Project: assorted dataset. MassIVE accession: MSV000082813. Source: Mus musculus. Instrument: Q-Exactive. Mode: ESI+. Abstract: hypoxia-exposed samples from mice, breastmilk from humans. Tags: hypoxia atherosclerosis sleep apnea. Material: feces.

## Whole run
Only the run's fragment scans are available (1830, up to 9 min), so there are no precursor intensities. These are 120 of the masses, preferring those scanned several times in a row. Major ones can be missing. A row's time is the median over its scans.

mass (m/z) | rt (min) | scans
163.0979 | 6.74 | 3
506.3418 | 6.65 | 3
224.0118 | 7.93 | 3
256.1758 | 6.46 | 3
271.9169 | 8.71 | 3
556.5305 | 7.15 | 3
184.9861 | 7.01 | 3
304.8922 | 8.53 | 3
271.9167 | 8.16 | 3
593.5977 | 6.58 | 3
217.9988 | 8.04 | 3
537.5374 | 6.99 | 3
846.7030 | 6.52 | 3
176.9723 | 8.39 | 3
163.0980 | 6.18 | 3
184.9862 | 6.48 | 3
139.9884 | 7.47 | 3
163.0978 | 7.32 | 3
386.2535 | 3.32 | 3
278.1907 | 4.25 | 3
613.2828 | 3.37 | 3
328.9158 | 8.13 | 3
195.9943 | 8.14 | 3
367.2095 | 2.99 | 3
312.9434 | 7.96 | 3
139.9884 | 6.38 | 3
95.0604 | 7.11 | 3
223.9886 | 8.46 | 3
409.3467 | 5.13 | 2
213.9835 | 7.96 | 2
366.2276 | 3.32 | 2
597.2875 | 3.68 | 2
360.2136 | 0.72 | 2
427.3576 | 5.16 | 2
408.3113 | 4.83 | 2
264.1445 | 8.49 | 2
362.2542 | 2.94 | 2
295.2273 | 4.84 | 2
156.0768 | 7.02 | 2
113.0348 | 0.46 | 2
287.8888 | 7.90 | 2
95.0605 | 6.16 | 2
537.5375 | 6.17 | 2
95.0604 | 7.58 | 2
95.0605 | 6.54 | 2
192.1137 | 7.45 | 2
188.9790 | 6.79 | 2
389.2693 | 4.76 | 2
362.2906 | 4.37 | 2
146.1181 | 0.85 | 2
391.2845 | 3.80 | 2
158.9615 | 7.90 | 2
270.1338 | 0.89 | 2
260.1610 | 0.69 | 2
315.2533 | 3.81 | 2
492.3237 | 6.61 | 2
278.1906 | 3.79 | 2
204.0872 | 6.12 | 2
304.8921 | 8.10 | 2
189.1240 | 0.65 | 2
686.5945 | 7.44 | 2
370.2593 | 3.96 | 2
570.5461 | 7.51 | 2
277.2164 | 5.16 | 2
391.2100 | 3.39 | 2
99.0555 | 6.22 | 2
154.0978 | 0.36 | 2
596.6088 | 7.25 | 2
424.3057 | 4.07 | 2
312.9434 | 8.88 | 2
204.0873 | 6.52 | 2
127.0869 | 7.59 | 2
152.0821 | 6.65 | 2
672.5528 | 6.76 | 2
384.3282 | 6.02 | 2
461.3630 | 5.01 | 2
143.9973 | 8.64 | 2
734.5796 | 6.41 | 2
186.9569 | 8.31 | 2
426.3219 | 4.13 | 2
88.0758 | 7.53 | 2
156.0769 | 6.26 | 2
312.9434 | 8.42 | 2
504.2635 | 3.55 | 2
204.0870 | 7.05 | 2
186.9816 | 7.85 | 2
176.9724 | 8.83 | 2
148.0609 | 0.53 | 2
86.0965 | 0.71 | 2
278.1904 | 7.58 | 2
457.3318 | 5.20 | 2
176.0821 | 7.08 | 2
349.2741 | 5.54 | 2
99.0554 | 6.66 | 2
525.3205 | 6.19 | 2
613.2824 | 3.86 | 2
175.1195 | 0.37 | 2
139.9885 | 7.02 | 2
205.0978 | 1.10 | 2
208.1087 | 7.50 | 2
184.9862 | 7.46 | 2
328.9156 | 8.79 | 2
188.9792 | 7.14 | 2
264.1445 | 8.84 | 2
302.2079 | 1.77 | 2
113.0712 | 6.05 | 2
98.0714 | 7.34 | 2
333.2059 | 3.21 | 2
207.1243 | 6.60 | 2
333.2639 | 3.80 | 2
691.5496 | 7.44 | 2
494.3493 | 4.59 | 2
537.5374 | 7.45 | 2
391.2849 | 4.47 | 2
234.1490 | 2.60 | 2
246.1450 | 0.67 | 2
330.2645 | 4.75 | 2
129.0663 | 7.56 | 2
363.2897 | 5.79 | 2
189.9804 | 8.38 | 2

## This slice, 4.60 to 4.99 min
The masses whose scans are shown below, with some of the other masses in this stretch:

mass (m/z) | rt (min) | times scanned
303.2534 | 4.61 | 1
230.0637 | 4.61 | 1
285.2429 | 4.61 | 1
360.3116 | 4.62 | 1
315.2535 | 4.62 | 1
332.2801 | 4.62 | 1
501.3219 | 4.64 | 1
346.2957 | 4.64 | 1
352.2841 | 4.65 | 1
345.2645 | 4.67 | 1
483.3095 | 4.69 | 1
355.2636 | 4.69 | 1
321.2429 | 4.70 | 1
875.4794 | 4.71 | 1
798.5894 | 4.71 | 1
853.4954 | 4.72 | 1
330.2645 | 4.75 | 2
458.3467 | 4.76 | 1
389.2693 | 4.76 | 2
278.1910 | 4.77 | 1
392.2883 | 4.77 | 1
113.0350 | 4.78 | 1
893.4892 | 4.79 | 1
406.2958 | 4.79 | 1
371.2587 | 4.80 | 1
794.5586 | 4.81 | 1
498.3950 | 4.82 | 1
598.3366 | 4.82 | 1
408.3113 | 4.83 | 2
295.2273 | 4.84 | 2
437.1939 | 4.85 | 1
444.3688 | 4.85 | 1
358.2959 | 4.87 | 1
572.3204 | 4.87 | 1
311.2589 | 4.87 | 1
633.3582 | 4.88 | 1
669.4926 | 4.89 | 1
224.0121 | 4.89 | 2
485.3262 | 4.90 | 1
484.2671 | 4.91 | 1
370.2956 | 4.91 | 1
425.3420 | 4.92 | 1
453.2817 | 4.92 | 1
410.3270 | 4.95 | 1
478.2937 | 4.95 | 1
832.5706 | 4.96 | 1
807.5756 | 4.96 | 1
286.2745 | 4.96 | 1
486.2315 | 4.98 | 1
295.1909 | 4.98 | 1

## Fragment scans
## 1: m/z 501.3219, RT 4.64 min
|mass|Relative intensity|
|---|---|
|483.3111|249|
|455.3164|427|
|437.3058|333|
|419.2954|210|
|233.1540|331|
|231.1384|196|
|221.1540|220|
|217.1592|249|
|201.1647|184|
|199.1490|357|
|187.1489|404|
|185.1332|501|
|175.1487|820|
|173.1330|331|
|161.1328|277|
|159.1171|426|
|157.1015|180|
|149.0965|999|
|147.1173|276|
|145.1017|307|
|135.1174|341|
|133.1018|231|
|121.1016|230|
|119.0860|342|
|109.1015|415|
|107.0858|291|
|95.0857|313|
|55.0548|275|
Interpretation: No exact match. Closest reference: ilexgeninA, CC1CCC2(C(=O)O)CCC3(C)C(=CCC4C5(C)CCC(O)C(C)(C(=O)O)C5CCC43C)C2C1(C)O ([M+H]+ 503.3367), shifted by -2.0157 (-H2). Ion C30H45O6+, neutral C30H44O6. The scaffold is a hypothesis.
Peak formulas, by exact mass:
483.3111: C30H43O5+
437.3058: C29H41O3+
419.2954: C29H39O2+
221.1540: C14H21O2+
217.1592: C15H21O+
201.1647: C15H21+
199.1490: C15H19+
187.1489: C14H19+
185.1332: C14H17+
175.1487: C13H19+
173.1330: C13H17+
161.1328: C12H17+
159.1171: C12H15+
157.1015: C12H13+
147.1173: C11H15+
145.1017: C11H13+
135.1174: C10H15+
133.1018: C10H13+
121.1016: C9H13+
119.0860: C9H11+
109.1015: C8H13+
107.0858: C8H11+
95.0857: C7H11+

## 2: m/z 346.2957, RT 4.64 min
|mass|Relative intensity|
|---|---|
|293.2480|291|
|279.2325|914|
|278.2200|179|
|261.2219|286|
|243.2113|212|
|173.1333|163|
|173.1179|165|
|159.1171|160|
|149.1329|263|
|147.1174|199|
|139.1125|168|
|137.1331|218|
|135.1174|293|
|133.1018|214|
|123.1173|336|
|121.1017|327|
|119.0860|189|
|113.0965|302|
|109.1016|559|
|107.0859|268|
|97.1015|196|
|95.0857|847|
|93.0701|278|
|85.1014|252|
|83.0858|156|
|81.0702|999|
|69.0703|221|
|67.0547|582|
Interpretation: Level 3: related to the [M+NH4]+ ion of Protolichesterinic acid, C=C1C(=O)OC(CCCCCCCCCCCCC)C1C(=O)O, with +H4 (+4.0313 Da). Formula C19H36O4, [M+NH4]+. Treat the relationship as a lead only.
Peak formulas, by exact mass:
293.2480: C19H33O2+
279.2325: C18H31O2+
261.2219: C18H29O+
243.2113: C18H27+
173.1333: C13H17+
159.1171: C12H15+
149.1329: C11H17+
139.1125: C9H15O+
137.1331: C10H17+
135.1174: C10H15+
133.1018: C10H13+
123.1173: C9H15+
121.1017: C9H13+
119.0860: C9H11+
113.0965: C7H13O+
109.1016: C8H13+
107.0859: C8H11+
97.1015: C7H13+
95.0857: C7H11+
93.0701: C7H9+
85.1014: C6H13+
83.0858: C6H11+
81.0702: C6H9+
69.0703: C5H9+
67.0547: C5H7+

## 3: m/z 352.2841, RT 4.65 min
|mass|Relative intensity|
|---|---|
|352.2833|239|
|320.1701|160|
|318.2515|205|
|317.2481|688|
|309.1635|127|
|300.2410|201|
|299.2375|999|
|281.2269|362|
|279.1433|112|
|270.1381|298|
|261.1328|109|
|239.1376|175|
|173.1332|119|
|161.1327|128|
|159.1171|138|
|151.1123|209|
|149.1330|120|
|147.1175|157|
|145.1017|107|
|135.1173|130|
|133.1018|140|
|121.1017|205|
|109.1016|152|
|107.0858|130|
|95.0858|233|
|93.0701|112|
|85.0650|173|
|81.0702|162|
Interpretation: C21H38NO3+; most likely C21H34O3 as [M+NH4]+. No structure assigned. Estimated probability 0.90. Class: Steroids and steroid derivatives.
Possible structures for C21H34O3 [M+NH4]+ (probability):
5alpha-pregnan-3alpha,11beta-diol-20-one, CC(=O)C1CCC2C3CCC4CC(O)CCC4(C)C3C(O)CC12C 0.14
CC(=O)C1CCC2C3CC(O)C4CC(O)CCC4(C)C3CCC12C 0.10
3alpha,12alpha-Dihydroxy-5beta-pregnan-20-one, CC(=O)C1CCC2C3CCC4CC(O)CCC4(C)C3CC(O)C12C 0.04
CC(=O)C1(O)CCC2C3CCC4CC(O)CCC4(C)C3CCC21C 0.04
other 0.68
Peak formulas, by exact mass:
352.2833: precursor
317.2481: C21H33O2+
299.2375: C21H31O+
281.2269: C21H29+
173.1332: C13H17+
161.1327: C12H17+
159.1171: C12H15+
151.1123: C10H15O+
149.1330: C11H17+
147.1175: C11H15+
145.1017: C11H13+
135.1173: C10H15+
133.1018: C10H13+
121.1017: C9H13+
109.1016: C8H13+
107.0858: C8H11+
95.0858: C7H11+
93.0701: C7H9+
85.0650: C5H9O+
81.0702: C6H9+

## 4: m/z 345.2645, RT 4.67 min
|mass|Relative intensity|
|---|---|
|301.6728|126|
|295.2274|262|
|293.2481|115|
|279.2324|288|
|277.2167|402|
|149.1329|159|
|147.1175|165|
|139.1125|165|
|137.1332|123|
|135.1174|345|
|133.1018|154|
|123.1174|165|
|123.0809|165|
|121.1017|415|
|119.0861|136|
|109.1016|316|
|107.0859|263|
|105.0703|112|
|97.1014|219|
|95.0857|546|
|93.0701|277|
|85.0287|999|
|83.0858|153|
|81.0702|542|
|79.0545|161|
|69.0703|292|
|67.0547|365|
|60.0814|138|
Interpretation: C19H37O5+; most likely C19H36O5 as [M+H]+. No structure assigned. Estimated probability 0.94. Class: Fatty Acyls.
Peak formulas, by exact mass:
295.2274: C18H31O3+
279.2324: C18H31O2+
277.2167: C18H29O2+
149.1329: C11H17+
147.1175: C11H15+
139.1125: C9H15O+
137.1332: C10H17+
135.1174: C10H15+
133.1018: C10H13+
123.1174: C9H15+
123.0809: C8H11O+
121.1017: C9H13+
119.0861: C9H11+
109.1016: C8H13+
107.0859: C8H11+
105.0703: C8H9+
97.1014: C7H13+
95.0857: C7H11+
93.0701: C7H9+
85.0287: C4H5O2+
83.0858: C6H11+
81.0702: C6H9+
79.0545: C6H7+
69.0703: C5H9+
67.0547: C5H7+

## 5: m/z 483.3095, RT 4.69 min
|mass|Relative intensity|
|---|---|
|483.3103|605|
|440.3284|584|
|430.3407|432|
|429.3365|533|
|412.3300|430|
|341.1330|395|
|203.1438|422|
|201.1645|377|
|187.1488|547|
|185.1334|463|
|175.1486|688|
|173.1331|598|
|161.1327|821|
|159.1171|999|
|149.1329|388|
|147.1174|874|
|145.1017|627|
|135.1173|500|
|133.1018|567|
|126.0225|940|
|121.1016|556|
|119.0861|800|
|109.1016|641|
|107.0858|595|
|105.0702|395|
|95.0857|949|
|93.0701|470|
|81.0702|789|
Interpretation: Comes out with scan 1, and together they fit one molecule, C30H44O6, as [M+H]+ there and [M+H-H2O]+ here. From this scan alone: Ion formula probably C28H44NaO5+. Another ion of the same compound would help confirm this. Estimated probability 0.53.
Peak formulas, by exact mass:
483.3103: precursor
203.1438: C14H19O+
201.1645: C15H21+
187.1488: C14H19+
185.1334: C14H17+
175.1486: C13H19+
173.1331: C13H17+
161.1327: C12H17+
159.1171: C12H15+
149.1329: C11H17+
147.1174: C11H15+
145.1017: C11H13+
135.1173: C10H15+
133.1018: C10H13+
121.1016: C9H13+
119.0861: C9H11+
109.1016: C8H13+
107.0858: C8H11+
105.0702: C8H9+
95.0857: C7H11+
93.0701: C7H9+
81.0702: C6H9+

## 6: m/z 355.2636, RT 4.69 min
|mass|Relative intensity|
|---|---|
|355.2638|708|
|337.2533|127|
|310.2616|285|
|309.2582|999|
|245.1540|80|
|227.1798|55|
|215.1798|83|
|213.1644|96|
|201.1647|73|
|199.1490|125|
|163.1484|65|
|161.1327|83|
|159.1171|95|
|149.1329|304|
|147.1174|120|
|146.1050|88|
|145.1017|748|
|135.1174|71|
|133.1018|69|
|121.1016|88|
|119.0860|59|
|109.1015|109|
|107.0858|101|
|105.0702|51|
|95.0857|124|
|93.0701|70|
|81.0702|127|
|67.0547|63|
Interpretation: Ion formula C24H35O2+; adduct and structure open. Estimated probability 1.00. Class: Steroids and steroid derivatives.
Peak formulas, by exact mass:
355.2638: precursor
337.2533: C24H33O+
309.2582: C23H33+
245.1540: C16H21O2+
227.1798: C17H23+
215.1798: C16H23+
213.1644: C16H21+
201.1647: C15H21+
199.1490: C15H19+
163.1484: C12H19+
161.1327: C12H17+
159.1171: C12H15+
149.1329: C11H17+
147.1174: C11H15+
145.1017: C11H13+
135.1174: C10H15+
133.1018: C10H13+
121.1016: C9H13+
119.0860: C9H11+
109.1015: C8H13+
107.0858: C8H11+
105.0702: C8H9+
95.0857: C7H11+
93.0701: C7H9+
81.0702: C6H9+
67.0547: C5H7+

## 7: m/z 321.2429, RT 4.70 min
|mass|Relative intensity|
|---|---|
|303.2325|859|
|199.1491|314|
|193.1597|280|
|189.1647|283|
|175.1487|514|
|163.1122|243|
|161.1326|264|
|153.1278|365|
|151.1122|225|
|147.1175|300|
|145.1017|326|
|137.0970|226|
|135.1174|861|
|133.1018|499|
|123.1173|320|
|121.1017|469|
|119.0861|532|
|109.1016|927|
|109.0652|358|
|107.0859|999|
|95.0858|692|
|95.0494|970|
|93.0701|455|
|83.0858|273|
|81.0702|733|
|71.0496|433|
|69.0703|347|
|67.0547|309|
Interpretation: C20H33O3+; most likely C20H32O3 as [M+H]+. No structure assigned. Estimated probability 0.77.
Peak formulas, by exact mass:
303.2325: C20H31O2+
193.1597: C13H21O+
189.1647: C14H21+
175.1487: C13H19+
163.1122: C11H15O+
161.1326: C12H17+
153.1278: C10H17O+
151.1122: C10H15O+
147.1175: C11H15+
145.1017: C11H13+
137.0970: C9H13O+
135.1174: C10H15+
133.1018: C10H13+
123.1173: C9H15+
121.1017: C9H13+
119.0861: C9H11+
109.1016: C8H13+
109.0652: C7H9O+
107.0859: C8H11+
95.0858: C7H11+
95.0494: C6H7O+
93.0701: C7H9+
83.0858: C6H11+
81.0702: C6H9+
71.0496: C4H7O+
69.0703: C5H9+
67.0547: C5H7+

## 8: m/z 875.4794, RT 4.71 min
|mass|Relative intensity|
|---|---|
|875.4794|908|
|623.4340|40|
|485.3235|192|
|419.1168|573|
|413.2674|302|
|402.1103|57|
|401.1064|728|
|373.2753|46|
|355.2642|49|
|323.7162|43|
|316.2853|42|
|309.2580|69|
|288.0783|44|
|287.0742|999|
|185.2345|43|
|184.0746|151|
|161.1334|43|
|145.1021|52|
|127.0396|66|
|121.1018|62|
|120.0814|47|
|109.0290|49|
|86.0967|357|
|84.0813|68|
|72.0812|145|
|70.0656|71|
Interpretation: Fragments with one fitting formula: 145.1021 C11H13+, 127.0396 C6H7O3+, 121.1018 C9H13+, 86.0967 C5H12N+, 84.0813 C5H10N+, 72.0812 C4H10N+, 70.0656 C4H8N+.

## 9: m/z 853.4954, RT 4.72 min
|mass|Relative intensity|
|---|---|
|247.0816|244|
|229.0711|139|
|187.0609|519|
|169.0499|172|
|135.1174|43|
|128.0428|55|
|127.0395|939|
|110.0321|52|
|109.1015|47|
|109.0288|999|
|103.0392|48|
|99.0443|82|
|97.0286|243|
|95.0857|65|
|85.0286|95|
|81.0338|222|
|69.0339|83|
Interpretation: Ion formula C45H73O15+; adduct and structure open. Estimated probability 0.97.
Peak formulas, by exact mass:
247.0816: C10H15O7+
229.0711: C10H13O6+
187.0609: C8H11O5+
169.0499: C8H9O4+
135.1174: C10H15+
127.0395: C6H7O3+
109.1015: C8H13+
109.0288: C6H5O2+
103.0392: C4H7O3+
99.0443: C5H7O2+
97.0286: C5H5O2+
95.0857: C7H11+
85.0286: C4H5O2+
81.0338: C5H5O+
69.0339: C4H5O+

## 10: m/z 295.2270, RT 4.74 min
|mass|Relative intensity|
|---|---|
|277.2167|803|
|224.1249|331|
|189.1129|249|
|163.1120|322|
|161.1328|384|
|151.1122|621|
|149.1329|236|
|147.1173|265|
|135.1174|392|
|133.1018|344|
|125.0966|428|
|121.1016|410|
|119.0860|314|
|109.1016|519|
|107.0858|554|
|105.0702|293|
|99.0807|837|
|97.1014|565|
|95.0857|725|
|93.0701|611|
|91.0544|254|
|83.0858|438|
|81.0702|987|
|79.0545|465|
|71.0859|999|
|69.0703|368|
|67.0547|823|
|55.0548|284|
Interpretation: Ion formula C18H31O3+; adduct and structure open. Estimated probability 1.00.
Peak formulas, by exact mass:
277.2167: C18H29O2+
163.1120: C11H15O+
161.1328: C12H17+
151.1122: C10H15O+
149.1329: C11H17+
147.1173: C11H15+
135.1174: C10H15+
133.1018: C10H13+
125.0966: C8H13O+
121.1016: C9H13+
119.0860: C9H11+
109.1016: C8H13+
107.0858: C8H11+
105.0702: C8H9+
99.0807: C6H11O+
97.1014: C7H13+
95.0857: C7H11+
93.0701: C7H9+
91.0544: C7H7+
83.0858: C6H11+
81.0702: C6H9+
79.0545: C6H7+
71.0859: C5H11+
69.0703: C5H9+
67.0547: C5H7+
55.0548: C4H7+

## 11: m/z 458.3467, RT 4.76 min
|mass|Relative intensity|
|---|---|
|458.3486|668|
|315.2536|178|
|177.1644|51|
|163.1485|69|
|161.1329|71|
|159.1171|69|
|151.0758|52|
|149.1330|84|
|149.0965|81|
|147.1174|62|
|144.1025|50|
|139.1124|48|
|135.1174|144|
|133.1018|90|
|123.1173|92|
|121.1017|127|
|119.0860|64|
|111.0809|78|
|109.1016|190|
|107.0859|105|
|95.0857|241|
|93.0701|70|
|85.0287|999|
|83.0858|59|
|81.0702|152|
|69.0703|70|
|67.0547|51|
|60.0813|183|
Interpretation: Level 3: CAR 18:1;O2 | C25H47NO6 | [M+H]+. The places of the oxygens and of any double bond are not determined.
Peak formulas, by exact mass:
458.3486: precursor
315.2536: C18H35O4+
177.1644: C13H21+
163.1485: C12H19+
161.1329: C12H17+
159.1171: C12H15+
151.0758: C9H11O2+
149.1330: C11H17+
149.0965: C10H13O+
147.1174: C11H15+
144.1025: C7H14NO2+
139.1124: C9H15O+
135.1174: C10H15+
133.1018: C10H13+
123.1173: C9H15+
121.1017: C9H13+
119.0860: C9H11+
111.0809: C7H11O+
109.1016: C8H13+
107.0859: C8H11+
95.0857: C7H11+
93.0701: C7H9+
85.0287: C4H5O2+
83.0858: C6H11+
81.0702: C6H9+
69.0703: C5H9+
67.0547: C5H7+
60.0813: C3H10N+

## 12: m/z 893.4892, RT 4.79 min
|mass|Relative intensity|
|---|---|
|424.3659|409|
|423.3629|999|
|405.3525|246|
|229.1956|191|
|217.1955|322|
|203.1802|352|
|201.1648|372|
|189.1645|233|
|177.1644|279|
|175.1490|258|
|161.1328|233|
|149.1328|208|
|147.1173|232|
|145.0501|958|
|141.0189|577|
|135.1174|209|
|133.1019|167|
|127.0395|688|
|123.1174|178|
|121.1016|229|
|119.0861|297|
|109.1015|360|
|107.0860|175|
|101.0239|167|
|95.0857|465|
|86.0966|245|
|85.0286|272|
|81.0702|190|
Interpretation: Fragments with one fitting formula: 161.1328 C12H17+, 149.1328 C11H17+, 147.1173 C11H15+, 145.0501 C6H9O4+, 141.0189 C6H5O4+, 135.1174 C10H15+, 133.1019 C10H13+, 127.0395 C6H7O3+, 123.1174 C9H15+, 121.1016 C9H13+, 119.0861 C9H11+, 109.1015 C8H13+, 107.0860 C8H11+, 101.0239 C4H5O3+, 95.0857 C7H11+, 86.0966 C5H12N+, 85.0286 C4H5O2+, 81.0702 C6H9+.

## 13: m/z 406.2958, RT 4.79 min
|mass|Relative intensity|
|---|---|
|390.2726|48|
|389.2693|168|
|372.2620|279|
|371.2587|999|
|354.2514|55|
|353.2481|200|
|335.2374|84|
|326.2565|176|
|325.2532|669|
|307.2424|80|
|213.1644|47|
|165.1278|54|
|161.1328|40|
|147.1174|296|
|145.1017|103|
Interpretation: Ion formula C24H40NO4+; adduct and structure open. Estimated probability 1.00. Class: Steroids and steroid derivatives.
Peak formulas, by exact mass:
389.2693: C24H37O4+
371.2587: C24H35O3+
353.2481: C24H33O2+
335.2374: C24H31O+
325.2532: C23H33O+
307.2424: C23H31+
213.1644: C16H21+
165.1278: C11H17O+
161.1328: C12H17+
147.1174: C11H15+
145.1017: C11H13+

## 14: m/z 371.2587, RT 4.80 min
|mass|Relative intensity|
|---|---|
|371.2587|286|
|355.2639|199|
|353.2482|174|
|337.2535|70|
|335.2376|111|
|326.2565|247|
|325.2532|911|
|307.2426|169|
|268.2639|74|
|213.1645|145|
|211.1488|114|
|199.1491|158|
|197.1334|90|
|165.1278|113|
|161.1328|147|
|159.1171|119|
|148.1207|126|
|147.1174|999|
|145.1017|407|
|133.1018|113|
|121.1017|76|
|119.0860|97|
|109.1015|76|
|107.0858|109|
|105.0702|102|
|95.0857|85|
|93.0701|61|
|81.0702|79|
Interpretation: Ion formula C24H35O3+; adduct and structure open. Estimated probability 1.00. Class: Steroids and steroid derivatives.
Peak formulas, by exact mass:
371.2587: precursor
353.2482: C24H33O2+
335.2376: C24H31O+
325.2532: C23H33O+
307.2426: C23H31+
213.1645: C16H21+
211.1488: C16H19+
199.1491: C15H19+
197.1334: C15H17+
165.1278: C11H17O+
161.1328: C12H17+
159.1171: C12H15+
147.1174: C11H15+
145.1017: C11H13+
133.1018: C10H13+
121.1017: C9H13+
119.0860: C9H11+
109.1015: C8H13+
107.0858: C8H11+
105.0702: C8H9+
95.0857: C7H11+
93.0701: C7H9+
81.0702: C6H9+

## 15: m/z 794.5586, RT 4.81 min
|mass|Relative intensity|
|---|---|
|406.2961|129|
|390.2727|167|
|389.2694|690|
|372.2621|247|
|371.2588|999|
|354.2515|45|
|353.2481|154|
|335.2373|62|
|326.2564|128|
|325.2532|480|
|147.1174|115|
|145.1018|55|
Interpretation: Ion formula probably C48H76NO8+. Another ion of the same compound would help confirm this. Estimated probability 0.67.
Peak formulas, by exact mass:
406.2961: C24H40NO4+
389.2694: C24H37O4+
371.2588: C24H35O3+
353.2481: C24H33O2+
335.2373: C24H31O+
325.2532: C23H33O+
147.1174: C11H15+
145.1018: C11H13+

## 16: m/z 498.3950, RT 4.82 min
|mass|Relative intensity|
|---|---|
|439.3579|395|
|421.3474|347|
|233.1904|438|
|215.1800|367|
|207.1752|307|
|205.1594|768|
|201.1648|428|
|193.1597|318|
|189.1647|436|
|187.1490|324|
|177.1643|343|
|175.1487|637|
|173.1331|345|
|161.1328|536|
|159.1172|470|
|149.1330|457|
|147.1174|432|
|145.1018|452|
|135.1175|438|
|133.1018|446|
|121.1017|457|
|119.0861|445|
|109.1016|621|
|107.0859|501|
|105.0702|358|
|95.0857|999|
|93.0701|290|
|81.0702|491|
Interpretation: Ion formula C32H52NO3+; adduct and structure open. Estimated probability 0.97.
Peak formulas, by exact mass:
439.3579: C30H47O2+
421.3474: C30H45O+
233.1904: C16H25O+
215.1800: C16H23+
207.1752: C14H23O+
205.1594: C14H21O+
201.1648: C15H21+
193.1597: C13H21O+
189.1647: C14H21+
187.1490: C14H19+
177.1643: C13H21+
175.1487: C13H19+
173.1331: C13H17+
161.1328: C12H17+
159.1172: C12H15+
149.1330: C11H17+
147.1174: C11H15+
145.1018: C11H13+
135.1175: C10H15+
133.1018: C10H13+
121.1017: C9H13+
119.0861: C9H11+
109.1016: C8H13+
107.0859: C8H11+
105.0702: C8H9+
95.0857: C7H11+
93.0701: C7H9+
81.0702: C6H9+

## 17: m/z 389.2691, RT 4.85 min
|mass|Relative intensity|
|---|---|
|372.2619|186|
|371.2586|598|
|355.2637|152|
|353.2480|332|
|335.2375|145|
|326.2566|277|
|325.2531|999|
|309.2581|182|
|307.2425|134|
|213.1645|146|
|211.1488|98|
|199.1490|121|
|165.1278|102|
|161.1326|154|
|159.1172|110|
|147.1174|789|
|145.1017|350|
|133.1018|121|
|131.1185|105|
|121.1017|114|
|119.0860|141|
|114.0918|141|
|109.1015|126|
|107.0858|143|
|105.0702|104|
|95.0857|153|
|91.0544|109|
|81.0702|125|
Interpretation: C24H37O4+; most likely C24H36O4 as [M+H]+. No structure assigned. Estimated probability 0.85. Class: Steroids and steroid derivatives.
Possible structures for C24H36O4 [M+H]+ (probability):
3,12-Diketocholanic acid, CC(CCC(=O)O)C1CCC2C3CCC4CC(=O)CCC4(C)C3CC(=O)C12C 0.48
7,12-Dioxo-5beta-cholan-24-oic acid, CC(CCC(=O)O)C1CCC2C3C(=O)CC4CCCCC4(C)C3CC(=O)C12C 0.04
CC(CCC(=O)O)C1CCC2C3CCC4CCCC(=O)C4(C)C3CC(=O)C12C 0.04
3,7-Diketocholanic acid, CC(CCC(=O)O)C1CCC2C3C(=O)CC4CC(=O)CCC4(C)C3CCC12C 0.03
other 0.41
Peak formulas, by exact mass:
371.2586: C24H35O3+
353.2480: C24H33O2+
335.2375: C24H31O+
325.2531: C23H33O+
309.2581: C23H33+
307.2425: C23H31+
213.1645: C16H21+
211.1488: C16H19+
199.1490: C15H19+
165.1278: C11H17O+
161.1326: C12H17+
159.1172: C12H15+
147.1174: C11H15+
145.1017: C11H13+
133.1018: C10H13+
121.1017: C9H13+
119.0860: C9H11+
109.1015: C8H13+
107.0858: C8H11+
105.0702: C8H9+
95.0857: C7H11+
91.0544: C7H7+
81.0702: C6H9+

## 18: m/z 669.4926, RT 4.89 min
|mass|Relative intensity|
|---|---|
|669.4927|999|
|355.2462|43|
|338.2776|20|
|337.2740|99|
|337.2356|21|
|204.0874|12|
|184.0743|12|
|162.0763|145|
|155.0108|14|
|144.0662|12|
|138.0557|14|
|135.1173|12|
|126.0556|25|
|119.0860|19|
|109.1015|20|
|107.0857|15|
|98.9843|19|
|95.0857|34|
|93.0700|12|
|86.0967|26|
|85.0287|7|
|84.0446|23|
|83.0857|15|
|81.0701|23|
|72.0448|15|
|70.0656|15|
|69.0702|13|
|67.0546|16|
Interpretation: Fragments with one fitting formula: 162.0763 C6H12NO4+, 144.0662 C6H10NO3+, 138.0557 C7H8NO2+, 135.1173 C10H15+, 126.0556 C6H8NO2+, 119.0860 C9H11+, 109.1015 C8H13+, 107.0857 C8H11+, 95.0857 C7H11+, 93.0700 C7H9+, 86.0967 C5H12N+, 84.0446 C4H6NO+, 83.0857 C6H11+, 81.0701 C6H9+, 72.0448 C3H6NO+, 70.0656 C4H8N+, 69.0702 C5H9+, 67.0546 C5H7+.

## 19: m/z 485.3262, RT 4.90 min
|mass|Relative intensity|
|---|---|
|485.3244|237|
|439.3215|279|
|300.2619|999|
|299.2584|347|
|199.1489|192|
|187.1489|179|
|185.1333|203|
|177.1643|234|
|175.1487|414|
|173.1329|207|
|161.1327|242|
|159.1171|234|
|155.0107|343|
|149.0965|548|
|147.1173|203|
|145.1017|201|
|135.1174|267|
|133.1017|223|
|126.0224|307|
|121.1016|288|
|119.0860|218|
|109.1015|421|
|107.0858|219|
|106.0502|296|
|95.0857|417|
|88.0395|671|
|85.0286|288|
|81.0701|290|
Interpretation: C30H45O5+; most likely C30H44O5 as [M+H]+. No structure assigned. Estimated probability 0.79. Class: Prenol lipids.
Peak formulas, by exact mass:
485.3244: precursor
439.3215: C29H43O3+
299.2584: C18H35O3+
199.1489: C15H19+
187.1489: C14H19+
185.1333: C14H17+
177.1643: C13H21+
175.1487: C13H19+
173.1329: C13H17+
161.1327: C12H17+
159.1171: C12H15+
149.0965: C10H13O+
147.1173: C11H15+
145.1017: C11H13+
135.1174: C10H15+
133.1017: C10H13+
121.1016: C9H13+
119.0860: C9H11+
109.1015: C8H13+
107.0858: C8H11+
95.0857: C7H11+
85.0286: C4H5O2+
81.0701: C6H9+

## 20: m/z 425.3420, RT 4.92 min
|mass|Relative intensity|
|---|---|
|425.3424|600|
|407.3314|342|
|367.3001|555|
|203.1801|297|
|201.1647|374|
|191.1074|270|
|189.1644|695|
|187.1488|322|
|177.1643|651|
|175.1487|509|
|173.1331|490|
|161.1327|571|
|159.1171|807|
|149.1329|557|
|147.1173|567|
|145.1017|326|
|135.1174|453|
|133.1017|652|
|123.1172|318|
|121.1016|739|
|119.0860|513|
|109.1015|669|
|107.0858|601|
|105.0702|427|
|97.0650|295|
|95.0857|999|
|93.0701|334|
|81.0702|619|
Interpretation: Precursor loses H2O to 407.3314. Fragments with one fitting formula: 173.1331 C13H17+, 161.1327 C12H17+, 159.1171 C12H15+, 149.1329 C11H17+, 147.1173 C11H15+, 145.1017 C11H13+, 135.1174 C10H15+, 133.1017 C10H13+, 123.1172 C9H15+, 121.1016 C9H13+, 119.0860 C9H11+, 109.1015 C8H13+, 107.0858 C8H11+, 105.0702 C8H9+, 97.0650 C6H9O+, 95.0857 C7H11+, 93.0701 C7H9+, 81.0702 C6H9+.

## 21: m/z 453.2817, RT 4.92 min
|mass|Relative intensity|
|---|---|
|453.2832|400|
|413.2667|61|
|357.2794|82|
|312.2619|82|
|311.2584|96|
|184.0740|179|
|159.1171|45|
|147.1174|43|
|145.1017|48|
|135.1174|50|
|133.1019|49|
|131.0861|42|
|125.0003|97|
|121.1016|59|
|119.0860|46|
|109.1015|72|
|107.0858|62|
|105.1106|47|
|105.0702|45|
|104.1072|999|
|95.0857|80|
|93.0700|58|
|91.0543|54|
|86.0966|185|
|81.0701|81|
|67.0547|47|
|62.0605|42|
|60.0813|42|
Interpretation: Fragments with one fitting formula: 135.1174 C10H15+, 121.1016 C9H13+, 109.1015 C8H13+, 107.0858 C8H11+, 104.1072 C5H14NO+, 95.0857 C7H11+, 93.0700 C7H9+, 91.0543 C7H7+, 86.0966 C5H12N+, 81.0701 C6H9+.

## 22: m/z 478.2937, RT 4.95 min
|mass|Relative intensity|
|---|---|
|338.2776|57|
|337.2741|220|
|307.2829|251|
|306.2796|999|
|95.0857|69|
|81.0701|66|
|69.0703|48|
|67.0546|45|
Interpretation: [M+H]+ of C23H44NO7P; a weak lead is GP-NAE 18:2, CCCCCC=CCC=CCCCCCCCC(=O)NCCOP(=O)(O)OCC(O)CO or something close to it. Estimated probability 0.57. Class: Glycerophospholipids.
Peak formulas, by exact mass:
337.2741: C21H37O3+
306.2796: C20H36NO+
95.0857: C7H11+
81.0701: C6H9+
69.0703: C5H9+
67.0546: C5H7+

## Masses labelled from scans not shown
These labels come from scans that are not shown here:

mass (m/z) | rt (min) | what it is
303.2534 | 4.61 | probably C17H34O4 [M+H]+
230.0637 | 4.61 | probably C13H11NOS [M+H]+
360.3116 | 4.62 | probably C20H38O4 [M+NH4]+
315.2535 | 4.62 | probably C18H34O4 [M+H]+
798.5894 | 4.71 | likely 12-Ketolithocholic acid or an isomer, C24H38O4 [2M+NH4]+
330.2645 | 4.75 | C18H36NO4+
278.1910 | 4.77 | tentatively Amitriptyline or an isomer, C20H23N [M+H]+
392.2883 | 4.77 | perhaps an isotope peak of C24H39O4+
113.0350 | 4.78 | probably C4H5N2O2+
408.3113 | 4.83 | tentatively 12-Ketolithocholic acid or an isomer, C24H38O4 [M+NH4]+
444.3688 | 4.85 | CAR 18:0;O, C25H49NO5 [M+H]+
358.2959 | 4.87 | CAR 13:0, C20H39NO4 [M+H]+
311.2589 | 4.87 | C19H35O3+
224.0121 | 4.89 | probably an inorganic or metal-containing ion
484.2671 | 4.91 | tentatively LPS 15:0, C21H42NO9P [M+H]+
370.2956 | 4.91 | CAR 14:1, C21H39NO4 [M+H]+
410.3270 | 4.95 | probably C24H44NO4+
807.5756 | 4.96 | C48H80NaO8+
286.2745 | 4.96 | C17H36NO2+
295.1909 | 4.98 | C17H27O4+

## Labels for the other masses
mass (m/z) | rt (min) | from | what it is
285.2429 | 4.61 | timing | probably [M+H-H2O]+ of the molecule that gives 303.2534 (C17H34O4)
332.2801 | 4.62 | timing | probably [M+NH4]+ of the molecule that gives 315.2535 (C18H34O4)
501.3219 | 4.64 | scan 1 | probably C30H44O6 [M+H]+
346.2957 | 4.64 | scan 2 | probably C19H36O4 [M+NH4]+
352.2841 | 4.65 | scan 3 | probably C21H34O3 [M+NH4]+
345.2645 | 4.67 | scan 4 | probably C19H36O5 [M+H]+
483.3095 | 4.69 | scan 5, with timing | tentatively C28H44NaO5+, though it may just be [M+H-H2O]+ of the molecule that gives 501.3219 (C30H44O6)
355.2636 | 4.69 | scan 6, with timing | probably [M+H-2H2O]+ of the molecule that gives 798.5894 (likely 12-Ketolithocholic acid or an isomer)
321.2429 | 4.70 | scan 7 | probably C20H32O3 [M+H]+
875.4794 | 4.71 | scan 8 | unassigned
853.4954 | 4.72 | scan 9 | C45H73O15+
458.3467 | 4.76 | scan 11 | CAR 18:1;O2, C25H47NO6 [M+H]+
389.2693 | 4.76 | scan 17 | probably C24H36O4 [M+H]+
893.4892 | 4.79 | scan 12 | unassigned
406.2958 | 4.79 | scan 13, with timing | probably [M+NH4]+ of the molecule that gives 389.2693 (C24H36O4)
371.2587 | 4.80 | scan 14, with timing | probably [M+H-H2O]+ of the molecule that gives 389.2693 (C24H36O4)
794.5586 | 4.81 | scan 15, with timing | probably [2M+NH4]+ of the molecule that gives 389.2693 (C24H36O4)
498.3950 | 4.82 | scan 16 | C32H52NO3+
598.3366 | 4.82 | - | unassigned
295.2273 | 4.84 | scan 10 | C18H31O3+
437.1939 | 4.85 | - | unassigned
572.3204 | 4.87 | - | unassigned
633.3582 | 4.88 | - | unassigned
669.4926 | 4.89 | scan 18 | unassigned
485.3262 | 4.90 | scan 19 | probably C30H44O5 [M+H]+
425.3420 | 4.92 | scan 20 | unassigned
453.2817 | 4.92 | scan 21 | unassigned
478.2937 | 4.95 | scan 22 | tentatively GP-NAE 18:2 or an isomer, C23H44NO7P [M+H]+
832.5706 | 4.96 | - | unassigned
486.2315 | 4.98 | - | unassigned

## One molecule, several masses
- At 4.61 min, 2 masses probably come from one molecule, C17H34O4: 303.2534 [M+H]+ and 285.2429 [M+H-H2O]+.
- At 4.62 min, 2 masses probably come from one molecule, C18H34O4: 315.2535 [M+H]+ and 332.2801 [M+NH4]+.
- At 4.71 min, 2 masses probably come from one molecule, likely 12-Ketolithocholic acid or an isomer (C24H38O4): 798.5894 [2M+NH4]+ and 355.2636 [M+H-2H2O]+.
- At 4.76 min, 4 masses probably come from one molecule, C24H36O4: 389.2693 [M+H]+, 406.2958 [M+NH4]+, 371.2587 [M+H-H2O]+ and 794.5586 [2M+NH4]+.